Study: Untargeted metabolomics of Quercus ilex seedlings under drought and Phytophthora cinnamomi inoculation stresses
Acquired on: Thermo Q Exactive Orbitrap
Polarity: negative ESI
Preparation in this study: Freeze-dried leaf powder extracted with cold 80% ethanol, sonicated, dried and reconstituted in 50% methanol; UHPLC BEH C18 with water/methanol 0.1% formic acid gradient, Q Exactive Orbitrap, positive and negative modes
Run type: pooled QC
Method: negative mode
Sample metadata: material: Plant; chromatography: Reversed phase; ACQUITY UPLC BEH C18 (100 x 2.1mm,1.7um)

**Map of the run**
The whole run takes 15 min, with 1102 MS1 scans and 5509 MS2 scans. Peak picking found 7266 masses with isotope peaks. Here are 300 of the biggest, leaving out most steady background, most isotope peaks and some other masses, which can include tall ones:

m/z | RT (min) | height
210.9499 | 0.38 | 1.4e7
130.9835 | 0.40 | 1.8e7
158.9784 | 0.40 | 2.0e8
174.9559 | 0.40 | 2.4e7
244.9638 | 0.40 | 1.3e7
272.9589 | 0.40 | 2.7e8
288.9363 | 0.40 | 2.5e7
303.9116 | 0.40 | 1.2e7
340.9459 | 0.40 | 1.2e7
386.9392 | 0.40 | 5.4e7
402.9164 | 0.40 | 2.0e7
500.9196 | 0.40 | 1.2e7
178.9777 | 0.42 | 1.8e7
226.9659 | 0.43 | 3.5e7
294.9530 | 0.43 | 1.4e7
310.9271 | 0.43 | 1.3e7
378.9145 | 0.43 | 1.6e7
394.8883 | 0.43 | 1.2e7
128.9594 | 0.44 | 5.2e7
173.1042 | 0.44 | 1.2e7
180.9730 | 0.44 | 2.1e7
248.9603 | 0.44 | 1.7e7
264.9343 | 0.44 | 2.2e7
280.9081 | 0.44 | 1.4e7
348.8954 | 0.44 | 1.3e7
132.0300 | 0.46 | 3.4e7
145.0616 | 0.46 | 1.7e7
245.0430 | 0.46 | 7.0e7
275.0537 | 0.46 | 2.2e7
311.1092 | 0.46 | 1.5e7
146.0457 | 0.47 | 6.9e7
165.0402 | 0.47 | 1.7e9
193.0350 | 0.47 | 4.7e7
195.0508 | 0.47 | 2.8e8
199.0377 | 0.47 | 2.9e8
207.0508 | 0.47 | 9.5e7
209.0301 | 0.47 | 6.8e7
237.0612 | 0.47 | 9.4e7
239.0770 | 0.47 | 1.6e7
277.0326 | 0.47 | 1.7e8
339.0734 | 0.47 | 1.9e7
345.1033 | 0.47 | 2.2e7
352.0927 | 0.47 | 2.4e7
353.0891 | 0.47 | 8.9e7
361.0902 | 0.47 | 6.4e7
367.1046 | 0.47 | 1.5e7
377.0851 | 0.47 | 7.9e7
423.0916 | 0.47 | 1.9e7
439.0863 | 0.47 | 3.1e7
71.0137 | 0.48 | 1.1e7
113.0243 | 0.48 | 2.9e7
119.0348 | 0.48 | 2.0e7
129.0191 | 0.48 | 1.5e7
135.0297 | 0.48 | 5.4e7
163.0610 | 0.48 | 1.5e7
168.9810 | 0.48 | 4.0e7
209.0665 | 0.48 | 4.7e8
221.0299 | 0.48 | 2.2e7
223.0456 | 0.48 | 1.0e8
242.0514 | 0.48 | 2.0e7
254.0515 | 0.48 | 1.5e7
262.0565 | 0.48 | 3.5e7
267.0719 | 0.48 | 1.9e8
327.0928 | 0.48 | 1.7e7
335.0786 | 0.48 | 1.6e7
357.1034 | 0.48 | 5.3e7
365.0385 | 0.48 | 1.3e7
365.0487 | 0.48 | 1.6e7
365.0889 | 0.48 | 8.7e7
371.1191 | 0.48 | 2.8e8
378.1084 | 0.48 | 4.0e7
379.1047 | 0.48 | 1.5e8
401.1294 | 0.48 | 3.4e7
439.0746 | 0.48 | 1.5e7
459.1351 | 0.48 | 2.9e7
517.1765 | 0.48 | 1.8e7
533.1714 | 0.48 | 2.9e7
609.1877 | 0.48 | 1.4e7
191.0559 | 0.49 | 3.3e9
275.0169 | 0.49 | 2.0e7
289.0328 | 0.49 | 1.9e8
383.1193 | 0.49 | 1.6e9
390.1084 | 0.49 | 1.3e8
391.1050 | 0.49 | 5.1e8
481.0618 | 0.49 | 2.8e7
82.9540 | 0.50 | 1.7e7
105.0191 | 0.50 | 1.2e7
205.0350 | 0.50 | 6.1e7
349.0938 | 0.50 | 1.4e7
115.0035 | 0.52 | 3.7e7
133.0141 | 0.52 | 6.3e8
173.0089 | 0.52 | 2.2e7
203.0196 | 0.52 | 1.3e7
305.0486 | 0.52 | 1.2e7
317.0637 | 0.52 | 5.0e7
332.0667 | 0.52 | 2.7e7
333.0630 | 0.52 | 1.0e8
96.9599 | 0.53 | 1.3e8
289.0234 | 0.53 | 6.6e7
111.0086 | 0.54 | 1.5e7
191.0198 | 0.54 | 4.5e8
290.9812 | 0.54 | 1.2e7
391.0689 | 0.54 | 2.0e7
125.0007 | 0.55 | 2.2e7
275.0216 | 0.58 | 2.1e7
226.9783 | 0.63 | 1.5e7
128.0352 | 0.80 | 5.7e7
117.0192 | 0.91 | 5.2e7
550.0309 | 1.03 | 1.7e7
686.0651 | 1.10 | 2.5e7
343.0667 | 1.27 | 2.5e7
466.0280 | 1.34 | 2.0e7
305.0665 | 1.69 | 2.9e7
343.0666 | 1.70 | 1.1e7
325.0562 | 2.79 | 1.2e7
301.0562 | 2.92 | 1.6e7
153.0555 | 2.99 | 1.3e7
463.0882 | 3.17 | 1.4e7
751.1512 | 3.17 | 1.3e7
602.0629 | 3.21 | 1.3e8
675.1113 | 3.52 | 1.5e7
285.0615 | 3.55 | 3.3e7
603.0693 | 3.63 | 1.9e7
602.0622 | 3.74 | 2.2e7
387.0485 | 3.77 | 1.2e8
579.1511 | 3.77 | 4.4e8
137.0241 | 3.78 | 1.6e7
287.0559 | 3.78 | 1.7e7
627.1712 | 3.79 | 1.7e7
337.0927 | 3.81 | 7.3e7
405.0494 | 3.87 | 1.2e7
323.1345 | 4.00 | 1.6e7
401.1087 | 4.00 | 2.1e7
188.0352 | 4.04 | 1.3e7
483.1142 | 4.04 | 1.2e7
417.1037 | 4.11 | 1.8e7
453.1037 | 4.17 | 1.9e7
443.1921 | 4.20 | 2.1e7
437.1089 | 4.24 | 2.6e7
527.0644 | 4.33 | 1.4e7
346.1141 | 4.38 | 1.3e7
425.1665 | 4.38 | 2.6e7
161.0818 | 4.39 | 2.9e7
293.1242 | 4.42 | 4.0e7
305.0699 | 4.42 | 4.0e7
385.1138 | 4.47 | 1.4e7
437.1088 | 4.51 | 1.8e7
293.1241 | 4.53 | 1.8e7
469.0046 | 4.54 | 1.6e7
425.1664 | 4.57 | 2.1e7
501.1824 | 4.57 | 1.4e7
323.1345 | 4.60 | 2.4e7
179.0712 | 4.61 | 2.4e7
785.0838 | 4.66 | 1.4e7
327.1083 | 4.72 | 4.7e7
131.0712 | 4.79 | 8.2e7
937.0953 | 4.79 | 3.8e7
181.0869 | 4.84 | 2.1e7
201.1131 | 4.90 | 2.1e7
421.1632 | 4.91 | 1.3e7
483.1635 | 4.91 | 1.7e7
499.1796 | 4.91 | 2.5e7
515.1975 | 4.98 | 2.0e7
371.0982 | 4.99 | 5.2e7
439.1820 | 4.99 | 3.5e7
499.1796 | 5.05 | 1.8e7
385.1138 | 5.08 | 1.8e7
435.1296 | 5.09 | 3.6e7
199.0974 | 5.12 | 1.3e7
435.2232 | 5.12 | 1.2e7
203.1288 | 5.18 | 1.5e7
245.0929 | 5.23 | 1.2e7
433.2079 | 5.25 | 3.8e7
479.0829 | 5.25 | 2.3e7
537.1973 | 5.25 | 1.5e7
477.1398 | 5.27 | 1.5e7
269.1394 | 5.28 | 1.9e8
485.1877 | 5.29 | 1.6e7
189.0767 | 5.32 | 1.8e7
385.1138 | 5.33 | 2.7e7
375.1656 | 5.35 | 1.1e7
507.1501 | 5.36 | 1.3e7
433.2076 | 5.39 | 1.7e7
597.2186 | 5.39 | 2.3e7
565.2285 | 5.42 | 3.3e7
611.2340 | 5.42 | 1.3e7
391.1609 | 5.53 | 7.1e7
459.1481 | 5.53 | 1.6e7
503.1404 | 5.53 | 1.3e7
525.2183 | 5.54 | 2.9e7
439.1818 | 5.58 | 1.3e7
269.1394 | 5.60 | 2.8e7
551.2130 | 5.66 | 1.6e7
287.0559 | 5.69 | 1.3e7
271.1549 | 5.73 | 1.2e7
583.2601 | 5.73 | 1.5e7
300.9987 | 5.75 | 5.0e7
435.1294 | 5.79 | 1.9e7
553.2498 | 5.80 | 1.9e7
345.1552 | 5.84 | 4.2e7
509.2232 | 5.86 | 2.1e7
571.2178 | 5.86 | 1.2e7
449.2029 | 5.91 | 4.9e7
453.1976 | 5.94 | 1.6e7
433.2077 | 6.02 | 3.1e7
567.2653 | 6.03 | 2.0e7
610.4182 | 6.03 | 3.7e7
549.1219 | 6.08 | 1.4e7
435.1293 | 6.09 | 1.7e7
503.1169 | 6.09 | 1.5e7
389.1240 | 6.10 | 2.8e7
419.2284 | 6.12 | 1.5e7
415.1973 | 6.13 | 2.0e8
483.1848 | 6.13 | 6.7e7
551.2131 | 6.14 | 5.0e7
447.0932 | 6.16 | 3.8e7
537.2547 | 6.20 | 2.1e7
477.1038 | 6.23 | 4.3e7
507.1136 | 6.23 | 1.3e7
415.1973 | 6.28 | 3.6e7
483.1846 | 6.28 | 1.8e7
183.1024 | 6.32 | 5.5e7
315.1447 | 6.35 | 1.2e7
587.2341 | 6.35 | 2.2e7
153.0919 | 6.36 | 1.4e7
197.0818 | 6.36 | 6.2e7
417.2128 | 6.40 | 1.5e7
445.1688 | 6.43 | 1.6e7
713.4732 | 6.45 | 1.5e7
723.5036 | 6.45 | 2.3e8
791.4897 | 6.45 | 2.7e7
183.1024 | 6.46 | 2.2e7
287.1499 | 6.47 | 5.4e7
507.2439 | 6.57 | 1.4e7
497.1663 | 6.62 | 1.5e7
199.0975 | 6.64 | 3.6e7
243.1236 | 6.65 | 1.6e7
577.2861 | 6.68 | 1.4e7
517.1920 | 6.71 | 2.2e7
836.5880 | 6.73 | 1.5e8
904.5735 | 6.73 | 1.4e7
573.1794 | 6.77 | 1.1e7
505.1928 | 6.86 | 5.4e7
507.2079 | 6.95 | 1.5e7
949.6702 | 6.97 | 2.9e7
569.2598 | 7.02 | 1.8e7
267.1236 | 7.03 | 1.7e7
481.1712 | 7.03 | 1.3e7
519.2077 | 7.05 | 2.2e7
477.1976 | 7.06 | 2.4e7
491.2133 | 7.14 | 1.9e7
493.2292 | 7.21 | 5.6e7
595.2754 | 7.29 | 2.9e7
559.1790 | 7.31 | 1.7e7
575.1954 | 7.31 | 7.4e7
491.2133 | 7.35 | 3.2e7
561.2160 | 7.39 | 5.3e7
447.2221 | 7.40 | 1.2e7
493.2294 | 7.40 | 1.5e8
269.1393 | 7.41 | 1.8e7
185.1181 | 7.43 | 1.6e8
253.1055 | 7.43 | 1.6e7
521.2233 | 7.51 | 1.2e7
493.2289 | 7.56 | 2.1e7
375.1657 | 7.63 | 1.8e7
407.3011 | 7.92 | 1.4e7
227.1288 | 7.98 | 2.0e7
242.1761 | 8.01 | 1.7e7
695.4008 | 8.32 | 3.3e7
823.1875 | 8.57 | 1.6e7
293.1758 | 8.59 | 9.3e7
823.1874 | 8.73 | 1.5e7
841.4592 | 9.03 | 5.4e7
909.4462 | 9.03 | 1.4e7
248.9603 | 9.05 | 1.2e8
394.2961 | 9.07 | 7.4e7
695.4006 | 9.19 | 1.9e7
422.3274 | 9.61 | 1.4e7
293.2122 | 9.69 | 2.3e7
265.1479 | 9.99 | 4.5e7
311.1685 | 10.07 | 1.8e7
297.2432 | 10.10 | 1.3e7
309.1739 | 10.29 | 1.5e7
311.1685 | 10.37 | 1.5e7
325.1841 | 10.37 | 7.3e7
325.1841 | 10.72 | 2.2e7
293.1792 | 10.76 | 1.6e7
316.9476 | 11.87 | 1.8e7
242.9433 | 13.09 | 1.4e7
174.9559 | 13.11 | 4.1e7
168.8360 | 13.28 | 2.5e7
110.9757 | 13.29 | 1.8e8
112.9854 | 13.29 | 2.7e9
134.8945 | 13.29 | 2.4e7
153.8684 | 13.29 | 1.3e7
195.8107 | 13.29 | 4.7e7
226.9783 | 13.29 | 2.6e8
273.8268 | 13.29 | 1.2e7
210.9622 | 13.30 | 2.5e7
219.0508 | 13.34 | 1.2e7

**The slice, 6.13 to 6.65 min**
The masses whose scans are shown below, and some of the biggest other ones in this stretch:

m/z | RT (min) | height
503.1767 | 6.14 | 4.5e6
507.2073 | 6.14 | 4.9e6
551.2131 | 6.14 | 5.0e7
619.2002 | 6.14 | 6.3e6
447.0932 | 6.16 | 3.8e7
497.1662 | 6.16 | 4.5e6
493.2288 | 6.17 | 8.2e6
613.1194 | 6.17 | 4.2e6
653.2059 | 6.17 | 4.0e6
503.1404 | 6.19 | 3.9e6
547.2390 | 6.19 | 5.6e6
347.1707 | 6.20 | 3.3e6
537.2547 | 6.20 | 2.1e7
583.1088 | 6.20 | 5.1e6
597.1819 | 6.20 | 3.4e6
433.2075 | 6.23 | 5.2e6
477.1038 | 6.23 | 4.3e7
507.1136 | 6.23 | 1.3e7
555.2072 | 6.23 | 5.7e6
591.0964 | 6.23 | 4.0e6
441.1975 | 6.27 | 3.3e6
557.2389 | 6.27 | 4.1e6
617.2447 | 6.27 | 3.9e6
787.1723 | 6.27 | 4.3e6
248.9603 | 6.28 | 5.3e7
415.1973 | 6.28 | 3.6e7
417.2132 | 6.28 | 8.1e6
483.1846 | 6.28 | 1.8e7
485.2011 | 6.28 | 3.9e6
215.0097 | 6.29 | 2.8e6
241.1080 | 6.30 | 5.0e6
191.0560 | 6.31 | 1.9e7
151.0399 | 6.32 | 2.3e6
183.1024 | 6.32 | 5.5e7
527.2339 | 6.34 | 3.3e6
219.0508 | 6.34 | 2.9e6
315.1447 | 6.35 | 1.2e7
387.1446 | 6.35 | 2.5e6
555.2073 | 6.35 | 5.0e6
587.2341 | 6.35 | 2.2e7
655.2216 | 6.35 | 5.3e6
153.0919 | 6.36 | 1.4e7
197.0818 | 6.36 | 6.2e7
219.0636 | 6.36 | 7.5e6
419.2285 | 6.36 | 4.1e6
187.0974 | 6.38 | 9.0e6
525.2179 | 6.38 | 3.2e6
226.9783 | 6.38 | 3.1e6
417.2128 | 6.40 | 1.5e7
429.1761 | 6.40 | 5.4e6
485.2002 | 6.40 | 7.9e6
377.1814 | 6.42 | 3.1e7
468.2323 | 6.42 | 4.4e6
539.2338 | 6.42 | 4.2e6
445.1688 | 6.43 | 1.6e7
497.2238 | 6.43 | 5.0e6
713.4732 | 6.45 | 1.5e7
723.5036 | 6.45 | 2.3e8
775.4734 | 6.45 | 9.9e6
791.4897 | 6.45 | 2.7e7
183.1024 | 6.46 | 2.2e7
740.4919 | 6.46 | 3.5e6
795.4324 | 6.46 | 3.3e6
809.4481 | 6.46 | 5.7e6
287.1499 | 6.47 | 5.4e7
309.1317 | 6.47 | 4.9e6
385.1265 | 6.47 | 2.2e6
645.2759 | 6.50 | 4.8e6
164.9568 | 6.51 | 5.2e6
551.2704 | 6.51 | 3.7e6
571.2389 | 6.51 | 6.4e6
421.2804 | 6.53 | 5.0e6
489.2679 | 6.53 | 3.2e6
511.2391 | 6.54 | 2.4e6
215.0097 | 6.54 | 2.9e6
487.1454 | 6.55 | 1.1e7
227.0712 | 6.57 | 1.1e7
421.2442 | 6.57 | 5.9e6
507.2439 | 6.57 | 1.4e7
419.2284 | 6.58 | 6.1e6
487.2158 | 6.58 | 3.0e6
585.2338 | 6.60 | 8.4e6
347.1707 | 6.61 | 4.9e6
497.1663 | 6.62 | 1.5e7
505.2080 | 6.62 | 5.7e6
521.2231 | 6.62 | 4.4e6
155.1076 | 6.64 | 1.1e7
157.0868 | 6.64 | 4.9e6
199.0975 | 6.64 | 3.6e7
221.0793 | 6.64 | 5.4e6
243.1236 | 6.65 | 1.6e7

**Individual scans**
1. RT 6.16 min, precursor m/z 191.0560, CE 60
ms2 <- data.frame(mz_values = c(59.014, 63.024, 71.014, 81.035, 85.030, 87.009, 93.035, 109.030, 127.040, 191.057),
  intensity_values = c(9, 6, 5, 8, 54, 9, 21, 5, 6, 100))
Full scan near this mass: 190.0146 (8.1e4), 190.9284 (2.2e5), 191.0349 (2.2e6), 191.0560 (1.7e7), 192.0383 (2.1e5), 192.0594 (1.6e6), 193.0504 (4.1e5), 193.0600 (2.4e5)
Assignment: Putatively Quinic acid (C7H12O6, [M-H]-): O=C(O)C1(O)CC(O)C(O)C(O)C1.
Peaks:
  191.057 C7H11O6- (precursor)
  127.040 C6H7O3- (CH2O2 + H2O lost)
  109.030 C6H5O2-
  93.035 C6H5O-
  87.009 C3H3O3-
  85.030 C4H5O2-
  81.035 C5H5O-
  71.014 C3H3O2-
  59.014 C2H3O2- acetate or sugar cross-ring ion

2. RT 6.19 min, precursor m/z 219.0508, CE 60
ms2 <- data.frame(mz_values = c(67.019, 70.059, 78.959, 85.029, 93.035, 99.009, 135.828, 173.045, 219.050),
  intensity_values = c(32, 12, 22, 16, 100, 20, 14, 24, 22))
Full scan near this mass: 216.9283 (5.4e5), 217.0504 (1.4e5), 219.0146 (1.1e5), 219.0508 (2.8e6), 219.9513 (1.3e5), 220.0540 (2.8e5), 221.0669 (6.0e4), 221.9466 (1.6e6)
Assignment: Composition C8H11O7-; not identified further. Class: Organooxygen compounds.
Peaks:
  219.050 C8H11O7- (precursor)
  173.045 C7H9O5- (CH2O2 lost)
  99.009 C4H3O3-
  93.035 C6H5O-
  85.029 C4H5O2-
  67.019 C4H3O-

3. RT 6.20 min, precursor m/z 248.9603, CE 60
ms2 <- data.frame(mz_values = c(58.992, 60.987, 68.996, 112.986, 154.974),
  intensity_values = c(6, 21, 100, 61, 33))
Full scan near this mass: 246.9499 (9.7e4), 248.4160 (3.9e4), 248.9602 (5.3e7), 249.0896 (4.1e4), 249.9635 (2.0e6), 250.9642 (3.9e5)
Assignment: Composition C4F6NaO4-; not identified further. Another ion of the same compound would help confirm this.
Peaks:
  154.974 C2F4NaO2- (C2F2O2 lost)
  112.986 C2F3O2-
  68.996 CF3-

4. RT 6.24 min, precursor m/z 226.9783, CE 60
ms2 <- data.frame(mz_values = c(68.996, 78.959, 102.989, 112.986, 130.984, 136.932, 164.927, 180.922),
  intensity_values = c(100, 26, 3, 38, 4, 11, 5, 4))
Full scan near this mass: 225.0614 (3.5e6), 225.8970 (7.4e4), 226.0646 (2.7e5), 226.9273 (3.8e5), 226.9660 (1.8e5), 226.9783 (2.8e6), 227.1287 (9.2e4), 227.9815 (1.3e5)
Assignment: Composition C4HF6O4-; not identified further. Class: Carboxylic acids and derivatives.
Peaks:
  112.986 C2F3O2-
  68.996 CF3-

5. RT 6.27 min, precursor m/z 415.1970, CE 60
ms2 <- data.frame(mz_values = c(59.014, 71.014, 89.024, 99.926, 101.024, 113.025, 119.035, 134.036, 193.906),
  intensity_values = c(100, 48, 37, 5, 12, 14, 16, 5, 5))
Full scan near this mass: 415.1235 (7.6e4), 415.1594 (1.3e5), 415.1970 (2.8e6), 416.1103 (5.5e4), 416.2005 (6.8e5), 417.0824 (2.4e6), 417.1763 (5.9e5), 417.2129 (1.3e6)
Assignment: Composition C20H31O9-; not identified further.
Peaks:
  119.035 C4H7O4-
  113.025 C5H5O3-
  101.024 C4H5O3-
  89.024 C3H5O3-
  71.014 C3H3O2-
  59.014 C2H3O2-

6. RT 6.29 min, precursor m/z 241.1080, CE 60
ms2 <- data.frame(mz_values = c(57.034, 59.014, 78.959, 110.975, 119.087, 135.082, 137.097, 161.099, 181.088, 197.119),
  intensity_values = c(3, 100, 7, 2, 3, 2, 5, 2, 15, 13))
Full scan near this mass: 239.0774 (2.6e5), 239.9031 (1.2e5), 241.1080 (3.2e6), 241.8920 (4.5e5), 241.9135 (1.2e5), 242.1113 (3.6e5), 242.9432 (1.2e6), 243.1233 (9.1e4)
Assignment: Composition C12H17O5-; not identified further.
Peaks:
  197.119 C11H17O3- (CO2 lost)
  181.088 C10H13O3- (C2H4O2 lost)
  137.097 C9H13O-
  59.014 C2H3O2-

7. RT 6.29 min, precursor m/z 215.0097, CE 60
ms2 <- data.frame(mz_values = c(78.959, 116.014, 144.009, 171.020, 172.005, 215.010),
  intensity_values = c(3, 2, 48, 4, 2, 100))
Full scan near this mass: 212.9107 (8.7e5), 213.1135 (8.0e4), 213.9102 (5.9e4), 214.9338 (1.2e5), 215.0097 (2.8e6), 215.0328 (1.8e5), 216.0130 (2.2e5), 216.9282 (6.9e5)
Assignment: Likely formula C10H4N2O4 ([M-H]-, ion C10H3N2O4-).
Structure candidates for C10H4N2O4 [M-H]-, most likely first:
  0.49 pyrrolo[3,4-f]isoindole-1,3,5,7-tetrone, O=c1[nH]c(=O)c2cc3c(=O)[nH]c(=O)c3cc12
  0.11 pyrrolo[3,4-e]isoindole-1,3,6,8-tetrone, O=c1[nH]c(=O)c2c1ccc1c(=O)[nH]c(=O)c12
  0.04 3,5-diiminofuro[3,4-f][2]benzofuran-1,7-dione, N=c1oc(=O)c2cc3c(=O)oc(=N)c3cc12
  0.36 not listed

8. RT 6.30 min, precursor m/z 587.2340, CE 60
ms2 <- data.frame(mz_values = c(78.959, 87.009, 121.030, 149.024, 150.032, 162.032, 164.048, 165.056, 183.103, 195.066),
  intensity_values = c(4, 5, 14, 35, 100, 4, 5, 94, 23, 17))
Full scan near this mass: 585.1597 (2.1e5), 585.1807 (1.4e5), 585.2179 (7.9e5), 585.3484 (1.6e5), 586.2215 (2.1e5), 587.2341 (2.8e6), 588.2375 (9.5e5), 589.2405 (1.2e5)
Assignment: Likely formula C26H38O12 ([M+HCOO]-, ion C27H39O14-).
Peaks:
  195.066 C10H11O4-
  183.103 C10H15O3-
  165.056 C9H9O3-
  150.032 C8H6O3-•
  149.024 C8H5O3-
  121.030 C7H5O2-
  87.009 C3H3O3-
Structure candidates for C26H38O12 [M+HCOO]-, most likely first:
  0.10 C=CC(C)(O)CCC=C(C)C(=O)OCC1OC(OCC(O)C(O)c2ccc(O)c(OC)c2)C(O)C(O)C1O
  0.05 C=CC(C)(O)CCC=C(C)C(=O)OCC1OC(Oc2ccc(C(O)C(O)CO)cc2OC)C(O)C(O)C1O (in silico)
  0.85 not listed

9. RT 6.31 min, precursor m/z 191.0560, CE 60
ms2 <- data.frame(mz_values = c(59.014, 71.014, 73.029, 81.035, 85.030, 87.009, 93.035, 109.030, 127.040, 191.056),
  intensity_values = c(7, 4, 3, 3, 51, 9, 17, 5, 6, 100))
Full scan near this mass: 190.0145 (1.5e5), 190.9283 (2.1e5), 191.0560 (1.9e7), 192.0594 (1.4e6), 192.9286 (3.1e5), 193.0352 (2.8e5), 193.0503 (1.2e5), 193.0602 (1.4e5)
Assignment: [M-H]- of Quinic acid (C7H12O6); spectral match. O=C(O)C1(O)CC(O)C(O)C(O)C1.
Peaks:
  191.056 C7H11O6- (precursor)
  127.040 C6H7O3- (CH2O2 + H2O lost)
  109.030 C6H5O2-
  93.035 C6H5O-
  87.009 C3H3O3-
  85.030 C4H5O2-
  81.035 C5H5O-
  73.029 C3H5O2-
  71.014 C3H3O2-
  59.014 C2H3O2- acetate or sugar cross-ring ion

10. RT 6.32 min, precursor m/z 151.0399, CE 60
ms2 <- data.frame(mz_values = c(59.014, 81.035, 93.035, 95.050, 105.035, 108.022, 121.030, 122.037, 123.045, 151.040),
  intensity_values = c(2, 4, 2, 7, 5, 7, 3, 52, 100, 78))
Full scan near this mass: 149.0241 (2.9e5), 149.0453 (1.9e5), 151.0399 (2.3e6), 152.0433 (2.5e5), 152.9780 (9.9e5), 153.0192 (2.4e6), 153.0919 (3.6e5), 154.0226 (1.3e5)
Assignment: Composition C8H7O3-; not identified further.
Peaks:
  151.040 C8H7O3- (precursor)
  123.045 C7H7O2- (CO lost)
  122.037 C7H6O2-•
  105.035 C7H5O- (CH2O2 lost)
  95.050 C6H7O- (C2O2 lost)

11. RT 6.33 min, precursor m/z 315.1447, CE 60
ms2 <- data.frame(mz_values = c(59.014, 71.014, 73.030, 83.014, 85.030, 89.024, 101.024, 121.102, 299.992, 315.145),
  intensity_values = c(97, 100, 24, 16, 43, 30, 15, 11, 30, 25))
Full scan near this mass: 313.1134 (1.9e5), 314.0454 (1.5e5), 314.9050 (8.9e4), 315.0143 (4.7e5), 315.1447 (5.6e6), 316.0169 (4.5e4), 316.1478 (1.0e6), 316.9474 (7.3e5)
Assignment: Likely formula C15H24O7 ([M-H]-, ion C15H23O7-).
Peaks:
  315.145 C15H23O7- (precursor)
  121.102 C9H13-
  101.024 C4H5O3-
  89.024 C3H5O3-
  85.030 C4H5O2-
  83.014 C4H3O2-
  73.030 C3H5O2-
  71.014 C3H3O2-
  59.014 C2H3O2-

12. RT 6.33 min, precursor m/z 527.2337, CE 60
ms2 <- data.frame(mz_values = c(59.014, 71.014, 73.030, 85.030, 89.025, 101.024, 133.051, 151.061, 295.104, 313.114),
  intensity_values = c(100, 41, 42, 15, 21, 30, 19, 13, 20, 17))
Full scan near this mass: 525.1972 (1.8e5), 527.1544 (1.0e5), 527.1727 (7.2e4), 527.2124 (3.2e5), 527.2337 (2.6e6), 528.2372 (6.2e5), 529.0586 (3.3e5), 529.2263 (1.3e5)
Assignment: Level 3: related to the [M+HCOO]- ion of a known compound, CC12CCC(C(OC3OC(COC4OCC(O)(CO)C4O)C(O)C(O)C3O)C1)C(C)(C)O2, with +H2O (+18.0106 Da). (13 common, 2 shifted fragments) That gives C22H39O14-. The formula is firmer than the structure.
Peaks:
  133.051 C5H9O4-
  101.024 C4H5O3-
  89.025 C3H5O3-
  85.030 C4H5O2-
  73.030 C3H5O2-
  71.014 C3H3O2-
  59.014 C2H3O2-

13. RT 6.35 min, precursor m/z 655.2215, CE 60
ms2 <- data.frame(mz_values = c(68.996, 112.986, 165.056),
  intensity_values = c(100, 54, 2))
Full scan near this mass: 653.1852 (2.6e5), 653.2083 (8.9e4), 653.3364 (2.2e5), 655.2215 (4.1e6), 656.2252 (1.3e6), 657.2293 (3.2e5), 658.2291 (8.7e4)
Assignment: Comes out with scan 8, and the two masses fit one molecule, C26H38O12, as [M+HCOO]- there and [M+HCOO+HCOONa]- here. So this ion is probably C28H40NaO16-.
Peaks:
  112.986 C2H2NaO4-
  68.996 CH2NaO2-

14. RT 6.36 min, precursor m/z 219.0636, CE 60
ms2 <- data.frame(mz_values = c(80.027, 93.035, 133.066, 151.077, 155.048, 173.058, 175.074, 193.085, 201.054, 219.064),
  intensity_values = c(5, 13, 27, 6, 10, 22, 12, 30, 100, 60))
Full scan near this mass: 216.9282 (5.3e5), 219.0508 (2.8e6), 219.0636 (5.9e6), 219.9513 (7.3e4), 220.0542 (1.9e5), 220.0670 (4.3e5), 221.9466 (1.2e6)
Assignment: Composition C10H12NaO4-; not identified further. Another ion of the same compound would help confirm this.
Peaks:
  219.064 C10H12NaO4- (precursor)
  201.054 C10H10NaO3- (H2O lost)
  175.074 C9H12NaO2- (CO2 lost)
  173.058 C9H10NaO2- (CH2O2 lost)
  155.048 C9H8NaO- (CH2O2 + H2O lost)
  151.077 C9H11O2- (CHNaO2 lost)
  133.066 C9H9O- (CH3NaO3 lost)
  93.035 C6H5O-

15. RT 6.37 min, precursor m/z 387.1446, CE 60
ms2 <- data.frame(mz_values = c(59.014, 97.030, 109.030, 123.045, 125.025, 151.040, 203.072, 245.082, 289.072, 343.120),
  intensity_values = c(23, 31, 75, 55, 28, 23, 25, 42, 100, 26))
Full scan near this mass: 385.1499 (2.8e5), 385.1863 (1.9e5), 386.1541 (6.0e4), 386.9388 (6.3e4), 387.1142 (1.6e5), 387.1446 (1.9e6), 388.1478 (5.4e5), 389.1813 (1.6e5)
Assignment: Likely formula C21H24O7 ([M-H]-, ion C21H23O7-). Class: Flavonoids.
Peaks:
  343.120 C19H19O6- (C2H4O lost)
  289.072 C15H13O6- (C6H10O lost)
  245.082 C14H13O4-
  203.072 C12H11O3-
  151.040 C8H7O3-
  125.025 C6H5O3-
  123.045 C7H7O2-
  109.030 C6H5O2-
  97.030 C5H5O2-
  59.014 C2H3O2-

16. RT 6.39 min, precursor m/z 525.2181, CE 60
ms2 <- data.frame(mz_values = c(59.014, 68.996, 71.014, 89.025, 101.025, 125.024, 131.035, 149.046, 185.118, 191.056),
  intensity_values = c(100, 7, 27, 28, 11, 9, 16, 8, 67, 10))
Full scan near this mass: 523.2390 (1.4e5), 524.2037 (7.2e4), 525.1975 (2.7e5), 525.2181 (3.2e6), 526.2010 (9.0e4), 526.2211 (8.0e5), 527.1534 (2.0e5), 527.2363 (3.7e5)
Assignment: Composition C22H37O14-; not identified further.
Peaks:
  191.056 C7H11O6-
  185.118 C10H17O3-
  149.046 C5H9O5-
  131.035 C5H7O4-
  125.024 C6H5O3-
  101.025 C4H5O3-
  89.025 C3H5O3-
  71.014 C3H3O2-
  59.014 C2H3O2-

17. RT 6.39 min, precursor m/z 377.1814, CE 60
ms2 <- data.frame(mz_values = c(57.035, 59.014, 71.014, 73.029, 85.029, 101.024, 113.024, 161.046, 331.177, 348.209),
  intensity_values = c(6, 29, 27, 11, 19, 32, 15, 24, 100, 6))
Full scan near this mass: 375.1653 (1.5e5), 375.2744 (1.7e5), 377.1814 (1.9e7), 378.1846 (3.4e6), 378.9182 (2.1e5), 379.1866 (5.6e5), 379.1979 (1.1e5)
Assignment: Composition C17H29O9-; not identified further. Class: Prenol lipids.
Peaks:
  331.177 C16H27O7- (CH2O2 lost)
  161.046 C6H9O5-
  113.024 C5H5O3-
  101.024 C4H5O3-
  85.029 C4H5O2-
  73.029 C3H5O2-
  71.014 C3H3O2-
  59.014 C2H3O2-
  57.035 C3H5O-

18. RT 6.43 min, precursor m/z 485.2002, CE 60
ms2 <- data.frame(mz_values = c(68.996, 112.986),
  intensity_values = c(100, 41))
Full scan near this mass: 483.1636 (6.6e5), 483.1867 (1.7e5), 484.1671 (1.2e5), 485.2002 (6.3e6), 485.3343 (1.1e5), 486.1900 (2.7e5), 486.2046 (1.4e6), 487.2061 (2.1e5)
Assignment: Composition C21H34NaO11-; not identified further. Another ion of the same compound would help confirm this.
Peaks:
  112.986 C2H2NaO4-
  68.996 CH2NaO2-

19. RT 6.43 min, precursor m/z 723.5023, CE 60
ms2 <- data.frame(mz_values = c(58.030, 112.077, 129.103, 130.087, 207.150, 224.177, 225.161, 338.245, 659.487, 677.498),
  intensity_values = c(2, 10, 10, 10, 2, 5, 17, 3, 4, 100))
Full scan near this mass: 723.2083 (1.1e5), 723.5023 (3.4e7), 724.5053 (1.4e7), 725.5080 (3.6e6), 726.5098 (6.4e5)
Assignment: Best ion formula, uncertain: C37H67N6O8-.
Peaks:
  677.498 C36H65N6O6- (CH2O2 lost)
  659.487 C36H63N6O5- (CH2O2 + H2O lost)
  225.161 C12H21N2O2-
  224.177 C12H22N3O-
  130.087 C6H12NO2-
  129.103 C6H13N2O-
  112.077 C6H10NO-

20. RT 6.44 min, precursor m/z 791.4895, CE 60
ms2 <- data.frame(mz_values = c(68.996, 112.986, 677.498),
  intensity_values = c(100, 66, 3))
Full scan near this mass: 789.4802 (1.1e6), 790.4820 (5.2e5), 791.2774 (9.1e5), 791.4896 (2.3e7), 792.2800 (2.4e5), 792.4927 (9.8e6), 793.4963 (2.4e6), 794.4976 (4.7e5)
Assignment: Elutes with scan 19, and the two masses fit one molecule, C36H66N6O6, as [M+HCOO]- there and [M+HCOO+HCOONa]- here. That would make the ion C38H68N6NaO10-.
Peaks:
  112.986 C2H2NaO4-
  68.996 CH2NaO2-

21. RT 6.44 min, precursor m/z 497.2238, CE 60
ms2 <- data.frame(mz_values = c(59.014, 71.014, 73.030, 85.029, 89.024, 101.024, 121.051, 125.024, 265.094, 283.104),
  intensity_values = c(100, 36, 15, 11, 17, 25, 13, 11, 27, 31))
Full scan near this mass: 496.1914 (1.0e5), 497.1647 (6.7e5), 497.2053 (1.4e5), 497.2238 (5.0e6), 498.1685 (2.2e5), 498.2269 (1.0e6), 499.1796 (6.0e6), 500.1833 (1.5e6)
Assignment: Likely formula C20H36O11 ([M+HCOO]-, ion C21H37O13-).
Peaks:
  283.104 C10H19O9-
  265.094 C10H17O8-
  125.024 C6H5O3-
  121.051 C4H9O4-
  101.024 C4H5O3-
  89.024 C3H5O3-
  85.029 C4H5O2-
  73.030 C3H5O2-
  71.014 C3H3O2-
  59.014 C2H3O2-

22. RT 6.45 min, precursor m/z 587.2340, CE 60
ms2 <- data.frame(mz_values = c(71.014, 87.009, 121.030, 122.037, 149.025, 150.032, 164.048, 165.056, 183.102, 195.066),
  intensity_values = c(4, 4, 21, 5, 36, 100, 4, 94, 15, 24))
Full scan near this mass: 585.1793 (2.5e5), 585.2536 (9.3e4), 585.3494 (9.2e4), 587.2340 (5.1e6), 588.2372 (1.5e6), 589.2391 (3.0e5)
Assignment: Composition C27H39O14-; not identified further.
Peaks:
  195.066 C10H11O4-
  183.102 C10H15O3-
  165.056 C9H9O3-
  150.032 C8H6O3-•
  149.025 C8H5O3-
  121.030 C7H5O2-
  87.009 C3H3O3-

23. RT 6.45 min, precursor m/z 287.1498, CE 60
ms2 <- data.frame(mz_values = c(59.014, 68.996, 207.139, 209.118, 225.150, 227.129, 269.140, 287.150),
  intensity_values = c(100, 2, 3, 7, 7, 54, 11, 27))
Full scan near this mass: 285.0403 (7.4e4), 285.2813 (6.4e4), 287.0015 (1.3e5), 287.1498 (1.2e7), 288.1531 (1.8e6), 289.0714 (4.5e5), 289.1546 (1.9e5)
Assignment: Composition C14H23O6-; not identified further.
Peaks:
  287.150 C14H23O6- (precursor)
  269.140 C14H21O5- (H2O lost)
  227.129 C12H19O4- (C2H4O2 lost)
  225.150 C13H21O3- (CH2O3 lost)
  209.118 C12H17O3- (C2H6O3 lost)
  59.014 C2H3O2-

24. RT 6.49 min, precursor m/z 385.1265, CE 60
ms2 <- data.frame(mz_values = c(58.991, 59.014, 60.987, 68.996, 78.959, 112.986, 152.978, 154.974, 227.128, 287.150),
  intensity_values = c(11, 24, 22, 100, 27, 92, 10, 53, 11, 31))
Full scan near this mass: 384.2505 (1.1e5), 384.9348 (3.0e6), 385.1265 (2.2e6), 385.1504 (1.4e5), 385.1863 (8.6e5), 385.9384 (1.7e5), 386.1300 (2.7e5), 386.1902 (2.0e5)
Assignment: Neutral losses: H3PO4 to 287.150. Fragments with one fitting formula: 59.014 C2H3O2-. No confident formula. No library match. The spectrum may be mixed.

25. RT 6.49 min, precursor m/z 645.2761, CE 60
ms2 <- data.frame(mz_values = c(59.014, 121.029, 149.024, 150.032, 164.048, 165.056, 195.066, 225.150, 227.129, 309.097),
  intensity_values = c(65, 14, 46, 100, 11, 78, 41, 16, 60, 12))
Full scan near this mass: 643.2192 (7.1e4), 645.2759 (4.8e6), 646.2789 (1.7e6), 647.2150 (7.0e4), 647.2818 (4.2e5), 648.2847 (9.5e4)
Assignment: Likely formula C30H46O15 ([M-H]-, ion C30H45O15-).
Peaks:
  227.129 C12H19O4-
  225.150 C13H21O3-
  195.066 C10H11O4-
  165.056 C9H9O3-
  164.048 C9H8O3-•
  150.032 C8H6O3-•
  149.024 C8H5O3-
  121.029 C7H5O2-
  59.014 C2H3O2-

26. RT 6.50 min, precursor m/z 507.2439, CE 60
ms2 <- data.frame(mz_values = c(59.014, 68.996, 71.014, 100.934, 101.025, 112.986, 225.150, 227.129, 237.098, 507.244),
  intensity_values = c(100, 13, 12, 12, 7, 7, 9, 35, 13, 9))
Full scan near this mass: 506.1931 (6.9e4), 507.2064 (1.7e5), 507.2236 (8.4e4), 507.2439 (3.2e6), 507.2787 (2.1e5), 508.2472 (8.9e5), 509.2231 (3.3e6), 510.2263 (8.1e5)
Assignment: Composition C23H39O12-; not identified further.
Peaks:
  507.244 C23H39O12- (precursor)
  237.098 C9H17O7-
  227.129 C12H19O4-
  225.150 C13H21O3-
  101.025 C4H5O3-
  71.014 C3H3O2-
  59.014 C2H3O2-

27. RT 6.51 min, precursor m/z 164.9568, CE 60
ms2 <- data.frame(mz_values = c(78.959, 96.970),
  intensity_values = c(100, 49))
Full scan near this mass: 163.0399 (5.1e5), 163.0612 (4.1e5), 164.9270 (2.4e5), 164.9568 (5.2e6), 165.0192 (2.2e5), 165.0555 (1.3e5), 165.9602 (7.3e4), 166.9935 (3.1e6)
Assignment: Tentatively dihydroxymethyl dihydrogen phosphate, O=P(O)(O)OC(O)O or a related isomer (CH5O6P, [M+Na-2H]-). Another ion of the same compound would help confirm this.
Peaks:
  96.970 H2O4P- (CHNaO2 lost)
  78.959 O3P- (CH3NaO3 lost)

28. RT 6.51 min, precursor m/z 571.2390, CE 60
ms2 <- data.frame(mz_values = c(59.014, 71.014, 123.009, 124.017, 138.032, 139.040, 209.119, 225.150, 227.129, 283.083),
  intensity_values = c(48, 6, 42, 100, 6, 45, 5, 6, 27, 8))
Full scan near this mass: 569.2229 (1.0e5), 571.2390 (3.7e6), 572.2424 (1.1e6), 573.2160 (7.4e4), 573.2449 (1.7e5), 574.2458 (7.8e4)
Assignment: Likely formula C27H40O13 ([M-H]-, ion C27H39O13-).
Peaks:
  283.083 C13H15O7-
  227.129 C12H19O4-
  225.150 C13H21O3-
  209.119 C12H17O3-
  139.040 C7H7O3-
  124.017 C6H4O3-•
  71.014 C3H3O2-
  59.014 C2H3O2-

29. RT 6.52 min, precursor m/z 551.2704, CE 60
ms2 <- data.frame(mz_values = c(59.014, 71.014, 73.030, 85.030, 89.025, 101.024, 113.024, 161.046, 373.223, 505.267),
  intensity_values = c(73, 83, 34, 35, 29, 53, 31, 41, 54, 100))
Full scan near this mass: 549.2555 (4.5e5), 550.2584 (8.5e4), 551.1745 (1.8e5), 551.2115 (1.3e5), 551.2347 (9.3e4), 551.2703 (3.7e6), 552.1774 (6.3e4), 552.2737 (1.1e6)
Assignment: Composition C25H43O13-; not identified further.
Peaks:
  373.223 C19H33O7-
  161.046 C6H9O5-
  113.024 C5H5O3-
  101.024 C4H5O3-
  89.025 C3H5O3-
  85.030 C4H5O2-
  73.030 C3H5O2-
  71.014 C3H3O2-
  59.014 C2H3O2-

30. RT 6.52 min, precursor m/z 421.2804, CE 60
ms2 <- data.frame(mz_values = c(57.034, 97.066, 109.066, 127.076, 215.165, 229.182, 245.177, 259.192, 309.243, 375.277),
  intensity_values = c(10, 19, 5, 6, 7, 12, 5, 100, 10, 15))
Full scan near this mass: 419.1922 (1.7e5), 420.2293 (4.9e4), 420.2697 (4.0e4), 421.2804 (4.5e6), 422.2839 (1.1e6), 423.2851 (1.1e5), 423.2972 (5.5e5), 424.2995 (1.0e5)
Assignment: Composition C21H41O8-; not identified further. Class: Prenol lipids.
Peaks:
  309.243 C19H33O3-
  259.192 C14H27O4-
  229.182 C13H25O3-
  215.165 C12H23O3-
  127.076 C7H11O2-
  109.066 C7H9O-
  97.066 C6H9O-
  57.034 C3H5O-

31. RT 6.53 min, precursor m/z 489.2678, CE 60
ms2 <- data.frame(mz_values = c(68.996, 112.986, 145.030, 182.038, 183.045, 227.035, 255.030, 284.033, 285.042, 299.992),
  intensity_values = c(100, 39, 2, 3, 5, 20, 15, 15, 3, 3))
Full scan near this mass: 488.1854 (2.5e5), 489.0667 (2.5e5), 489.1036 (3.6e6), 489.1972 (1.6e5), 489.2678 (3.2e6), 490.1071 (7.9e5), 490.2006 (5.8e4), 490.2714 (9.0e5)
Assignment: Best ion formula, uncertain: C22H42NaO10-. Another ion of the same compound would help confirm this. The spectrum may be mixed.
Peaks:
  183.045 C12H7O2-
  112.986 C2H2NaO4-
  68.996 CH2NaO2-

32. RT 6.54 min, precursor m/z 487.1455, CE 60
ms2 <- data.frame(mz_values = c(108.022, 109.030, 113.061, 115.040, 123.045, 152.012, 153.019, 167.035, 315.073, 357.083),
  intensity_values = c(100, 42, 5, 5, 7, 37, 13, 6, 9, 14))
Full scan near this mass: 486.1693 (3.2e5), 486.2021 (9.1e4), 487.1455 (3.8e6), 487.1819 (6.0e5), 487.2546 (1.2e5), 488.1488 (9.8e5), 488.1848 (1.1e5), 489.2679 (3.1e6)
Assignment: Likely formula C21H28O13 ([M-H]-, ion C21H27O13-).
Peaks:
  357.083 C15H17O10-
  315.073 C13H15O9-
  167.035 C8H7O4-
  153.019 C7H5O4-
  152.012 C7H4O4-•
  123.045 C7H7O2-
  115.040 C5H7O3-
  113.061 C6H9O2-
  109.030 C6H5O2-
  108.022 C6H4O2-•

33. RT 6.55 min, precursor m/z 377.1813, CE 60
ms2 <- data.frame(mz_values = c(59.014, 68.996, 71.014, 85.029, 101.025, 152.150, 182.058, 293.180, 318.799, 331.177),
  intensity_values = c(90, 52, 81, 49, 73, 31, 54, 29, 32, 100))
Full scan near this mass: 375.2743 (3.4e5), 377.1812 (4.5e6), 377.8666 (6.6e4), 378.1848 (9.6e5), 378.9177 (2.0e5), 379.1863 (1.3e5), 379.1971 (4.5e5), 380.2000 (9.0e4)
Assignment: Composition C17H29O9-; not identified further. Class: Prenol lipids.
Peaks:
  331.177 C16H27O7- (CH2O2 lost)
  182.058 C9H10O4-•
  101.025 C4H5O3-
  85.029 C4H5O2-
  71.014 C3H3O2-
  59.014 C2H3O2-

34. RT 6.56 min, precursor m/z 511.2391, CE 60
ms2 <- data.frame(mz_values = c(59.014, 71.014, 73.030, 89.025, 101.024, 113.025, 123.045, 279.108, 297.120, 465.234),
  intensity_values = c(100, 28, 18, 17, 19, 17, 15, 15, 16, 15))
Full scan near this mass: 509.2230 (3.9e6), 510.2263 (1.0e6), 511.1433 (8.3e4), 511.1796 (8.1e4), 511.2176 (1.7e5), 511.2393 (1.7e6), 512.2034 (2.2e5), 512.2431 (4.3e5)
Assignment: Composition C22H39O13-; not identified further.
Peaks:
  465.234 C21H37O11- (CH2O2 lost)
  297.120 C11H21O9-
  279.108 C11H19O8-
  123.045 C7H7O2-
  113.025 C5H5O3-
  101.024 C4H5O3-
  89.025 C3H5O3-
  73.030 C3H5O2-
  71.014 C3H3O2-
  59.014 C2H3O2-

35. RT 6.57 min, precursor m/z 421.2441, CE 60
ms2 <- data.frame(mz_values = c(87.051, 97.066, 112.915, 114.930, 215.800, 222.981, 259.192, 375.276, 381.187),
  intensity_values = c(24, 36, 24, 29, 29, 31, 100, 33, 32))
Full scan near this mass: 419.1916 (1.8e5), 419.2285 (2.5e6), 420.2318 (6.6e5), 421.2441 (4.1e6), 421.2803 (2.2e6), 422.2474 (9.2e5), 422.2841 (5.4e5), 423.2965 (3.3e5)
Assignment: Best ion formula, uncertain: C20H37O9-. A better scan would help confirm this. Some main peaks are unassigned, so the spectrum may be mixed.

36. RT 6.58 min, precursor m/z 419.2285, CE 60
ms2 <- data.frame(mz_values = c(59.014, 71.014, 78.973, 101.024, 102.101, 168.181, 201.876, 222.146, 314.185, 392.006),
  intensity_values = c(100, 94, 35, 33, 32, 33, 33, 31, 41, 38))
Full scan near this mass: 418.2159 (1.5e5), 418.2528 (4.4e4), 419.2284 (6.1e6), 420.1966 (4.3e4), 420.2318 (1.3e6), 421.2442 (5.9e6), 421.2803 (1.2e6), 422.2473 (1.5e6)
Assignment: Best ion formula, uncertain: C20H35O9-.
Peaks:
  101.024 C4H5O3-
  71.014 C3H3O2-
  59.014 C2H3O2-

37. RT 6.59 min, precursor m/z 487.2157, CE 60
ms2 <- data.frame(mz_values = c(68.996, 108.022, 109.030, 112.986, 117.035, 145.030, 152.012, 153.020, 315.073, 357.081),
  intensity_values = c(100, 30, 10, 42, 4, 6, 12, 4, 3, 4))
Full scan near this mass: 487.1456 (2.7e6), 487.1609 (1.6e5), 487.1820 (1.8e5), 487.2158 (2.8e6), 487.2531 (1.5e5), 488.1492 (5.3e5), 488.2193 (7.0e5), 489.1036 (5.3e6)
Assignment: Best ion formula, uncertain: C21H36NaO11-. Another ion of the same compound would help confirm this. The spectrum may be mixed.
Peaks:
  357.081 C13H18NaO10-
  152.012 C7H4O4-•
  145.030 C9H5O2-
  117.035 C8H5O-
  112.986 C2H2NaO4-
  109.030 C6H5O2-
  108.022 C6H4O2-•
  68.996 CH2NaO2-

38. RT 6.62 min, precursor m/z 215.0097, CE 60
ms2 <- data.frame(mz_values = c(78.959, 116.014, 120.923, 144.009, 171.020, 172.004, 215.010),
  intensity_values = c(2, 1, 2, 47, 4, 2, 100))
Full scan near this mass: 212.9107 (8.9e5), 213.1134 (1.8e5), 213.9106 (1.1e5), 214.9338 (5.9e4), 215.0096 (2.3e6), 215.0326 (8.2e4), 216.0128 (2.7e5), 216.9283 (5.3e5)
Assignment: Likely formula C10H4N2O4 ([M-H]-, ion C10H3N2O4-).
Structure candidates for C10H4N2O4 [M-H]-, most likely first:
  0.49 pyrrolo[3,4-f]isoindole-1,3,5,7-tetrone, O=c1[nH]c(=O)c2cc3c(=O)[nH]c(=O)c3cc12
  0.11 pyrrolo[3,4-e]isoindole-1,3,6,8-tetrone, O=c1[nH]c(=O)c2c1ccc1c(=O)[nH]c(=O)c12
  0.04 3,5-diiminofuro[3,4-f][2]benzofuran-1,7-dione, N=c1oc(=O)c2cc3c(=O)oc(=N)c3cc12
  0.36 not listed

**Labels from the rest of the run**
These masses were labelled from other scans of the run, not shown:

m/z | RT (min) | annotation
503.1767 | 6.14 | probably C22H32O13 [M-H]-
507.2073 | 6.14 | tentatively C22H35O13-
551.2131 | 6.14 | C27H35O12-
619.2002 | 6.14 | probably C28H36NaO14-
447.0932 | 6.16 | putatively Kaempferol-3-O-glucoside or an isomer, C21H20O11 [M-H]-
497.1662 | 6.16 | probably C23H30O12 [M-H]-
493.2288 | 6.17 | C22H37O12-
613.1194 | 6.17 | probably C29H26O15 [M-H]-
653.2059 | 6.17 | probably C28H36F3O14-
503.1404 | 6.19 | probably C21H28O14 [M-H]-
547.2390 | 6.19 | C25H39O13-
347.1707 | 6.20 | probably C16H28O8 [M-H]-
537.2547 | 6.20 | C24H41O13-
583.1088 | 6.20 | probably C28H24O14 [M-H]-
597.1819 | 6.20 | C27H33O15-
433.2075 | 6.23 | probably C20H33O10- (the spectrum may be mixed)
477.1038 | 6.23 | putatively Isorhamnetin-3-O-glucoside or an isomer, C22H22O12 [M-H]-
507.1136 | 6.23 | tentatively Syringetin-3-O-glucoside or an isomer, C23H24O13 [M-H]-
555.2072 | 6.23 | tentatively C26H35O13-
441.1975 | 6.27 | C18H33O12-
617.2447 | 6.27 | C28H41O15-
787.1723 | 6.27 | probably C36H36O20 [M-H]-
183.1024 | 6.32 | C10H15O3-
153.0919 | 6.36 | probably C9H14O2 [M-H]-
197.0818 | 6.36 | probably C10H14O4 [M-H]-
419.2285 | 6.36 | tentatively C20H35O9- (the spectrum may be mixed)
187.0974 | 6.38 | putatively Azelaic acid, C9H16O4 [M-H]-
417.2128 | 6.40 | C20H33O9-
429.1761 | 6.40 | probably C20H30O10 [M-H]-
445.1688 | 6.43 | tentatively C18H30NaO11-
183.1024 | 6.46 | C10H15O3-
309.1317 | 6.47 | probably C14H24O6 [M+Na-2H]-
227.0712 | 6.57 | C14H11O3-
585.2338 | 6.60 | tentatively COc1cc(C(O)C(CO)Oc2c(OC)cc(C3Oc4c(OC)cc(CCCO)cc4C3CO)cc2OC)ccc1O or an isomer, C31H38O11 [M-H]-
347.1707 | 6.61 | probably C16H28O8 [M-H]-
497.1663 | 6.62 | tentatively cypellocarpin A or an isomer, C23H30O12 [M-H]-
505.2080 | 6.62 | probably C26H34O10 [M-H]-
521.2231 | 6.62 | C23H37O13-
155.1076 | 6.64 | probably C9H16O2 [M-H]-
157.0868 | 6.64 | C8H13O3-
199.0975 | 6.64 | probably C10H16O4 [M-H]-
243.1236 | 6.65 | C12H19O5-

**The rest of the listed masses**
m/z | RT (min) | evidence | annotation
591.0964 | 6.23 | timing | probably [M+CF3COO]- of the molecule that gives 477.1038 (putatively Isorhamnetin-3-O-glucoside or an isomer)
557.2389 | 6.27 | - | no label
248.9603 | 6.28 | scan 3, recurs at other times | probably C4F6NaO4- (perhaps background, or a peak's tail)
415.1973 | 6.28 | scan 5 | C20H31O9-
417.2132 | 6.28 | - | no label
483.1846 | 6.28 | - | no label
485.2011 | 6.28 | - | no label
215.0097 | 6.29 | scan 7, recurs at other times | probably C10H4N2O4 [M-H]- (perhaps background, or a peak's tail)
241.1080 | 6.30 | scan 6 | C12H17O5-
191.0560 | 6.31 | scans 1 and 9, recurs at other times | putatively Quinic acid, C7H12O6 [M-H]- (perhaps background, or a peak's tail)
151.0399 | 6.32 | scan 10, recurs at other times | C8H7O3- (perhaps background, or a peak's tail)
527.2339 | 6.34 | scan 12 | C22H39O14-
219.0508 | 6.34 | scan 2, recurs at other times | C8H11O7- (perhaps background, or a peak's tail)
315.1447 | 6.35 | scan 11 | probably C15H24O7 [M-H]-
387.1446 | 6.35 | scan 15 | probably C21H24O7 [M-H]-
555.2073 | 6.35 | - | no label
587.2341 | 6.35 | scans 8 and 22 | probably C26H38O12 [M+HCOO]-
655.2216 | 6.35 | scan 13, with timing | probably [M+HCOO+HCOONa]- of the molecule that gives 587.2341 (C26H38O12)
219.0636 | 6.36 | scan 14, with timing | probably [M+Na-2H]- of the molecule that gives 197.0818 (C10H14O4)
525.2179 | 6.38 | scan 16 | C22H37O14-
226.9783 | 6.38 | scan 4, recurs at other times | C4HF6O4- (perhaps background, or a peak's tail)
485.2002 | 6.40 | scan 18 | probably C21H34NaO11-
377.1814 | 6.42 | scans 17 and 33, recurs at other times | C17H29O9- (perhaps background, or a peak's tail)
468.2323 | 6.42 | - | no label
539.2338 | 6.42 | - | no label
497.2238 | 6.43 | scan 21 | probably C20H36O11 [M+HCOO]-
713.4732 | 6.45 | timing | probably [M+Cl]- of the molecule that gives 723.5036 (tentatively C36H66N6O6)
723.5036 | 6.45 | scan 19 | tentatively C37H67N6O8-, which with 713.4732, 740.4919 and 791.4897 fits [M+HCOO]- of C36H66N6O6
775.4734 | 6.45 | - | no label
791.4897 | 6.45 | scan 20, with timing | probably [M+HCOO+HCOONa]- of the molecule that gives 723.5036 (tentatively C36H66N6O6)
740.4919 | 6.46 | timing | probably [M+NO3]- of the molecule that gives 723.5036 (tentatively C36H66N6O6)
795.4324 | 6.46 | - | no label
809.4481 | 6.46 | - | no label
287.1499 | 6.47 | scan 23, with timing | probably [M-H]- of the molecule that gives 309.1317 (C14H24O6)
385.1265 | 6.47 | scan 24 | no label
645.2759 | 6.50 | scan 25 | probably C30H46O15 [M-H]-
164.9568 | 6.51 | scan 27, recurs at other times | tentatively dihydroxymethyl dihydrogen phosphate or an isomer, CH5O6P [M+Na-2H]- (perhaps background, or a peak's tail)
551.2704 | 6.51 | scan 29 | C25H43O13-
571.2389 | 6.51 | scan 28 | probably C27H40O13 [M-H]-
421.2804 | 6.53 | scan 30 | C21H41O8-
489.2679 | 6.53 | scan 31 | tentatively C22H42NaO10- (the spectrum may be mixed)
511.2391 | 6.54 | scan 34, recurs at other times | C22H39O13- (perhaps background, or a peak's tail)
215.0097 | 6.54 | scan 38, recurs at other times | probably C10H4N2O4 [M-H]- (perhaps background, or a peak's tail)
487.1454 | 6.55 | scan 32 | probably C21H28O13 [M-H]-
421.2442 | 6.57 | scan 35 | tentatively C20H37O9- (the spectrum may be mixed)
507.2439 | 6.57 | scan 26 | C23H39O12-
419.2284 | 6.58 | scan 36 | tentatively C20H35O9-
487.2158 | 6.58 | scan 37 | tentatively C21H36NaO11- (the spectrum may be mixed)
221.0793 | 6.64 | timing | probably [M+Na-2H]- of the molecule that gives 199.0975 (C10H16O4)

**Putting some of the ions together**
- At 6.23 min, 2 masses probably come from one molecule, putatively Isorhamnetin-3-O-glucoside or an isomer (C22H22O12): 477.1038 [M-H]- and 591.0964 [M+CF3COO]-.
- At 6.35 min, 2 masses probably come from one molecule, C26H38O12: 587.2341 [M+HCOO]- and 655.2216 [M+HCOO+HCOONa]-.
- At 6.36 min, 2 masses probably come from one molecule, C10H14O4: 197.0818 [M-H]- and 219.0636 [M+Na-2H]-.
- At 6.45 min, 4 masses probably come from one molecule, C36H66N6O6: 723.5036 [M+HCOO]-, 713.4732 [M+Cl]-, 740.4919 [M+NO3]- and 791.4897 [M+HCOO+HCOONa]-.
- At 6.47 min, 2 masses probably come from one molecule, C14H24O6: 309.1317 [M+Na-2H]- and 287.1499 [M-H]-.
- At 6.64 min, 2 masses probably come from one molecule, C10H16O4: 199.0975 [M-H]- and 221.0793 [M+Na-2H]-.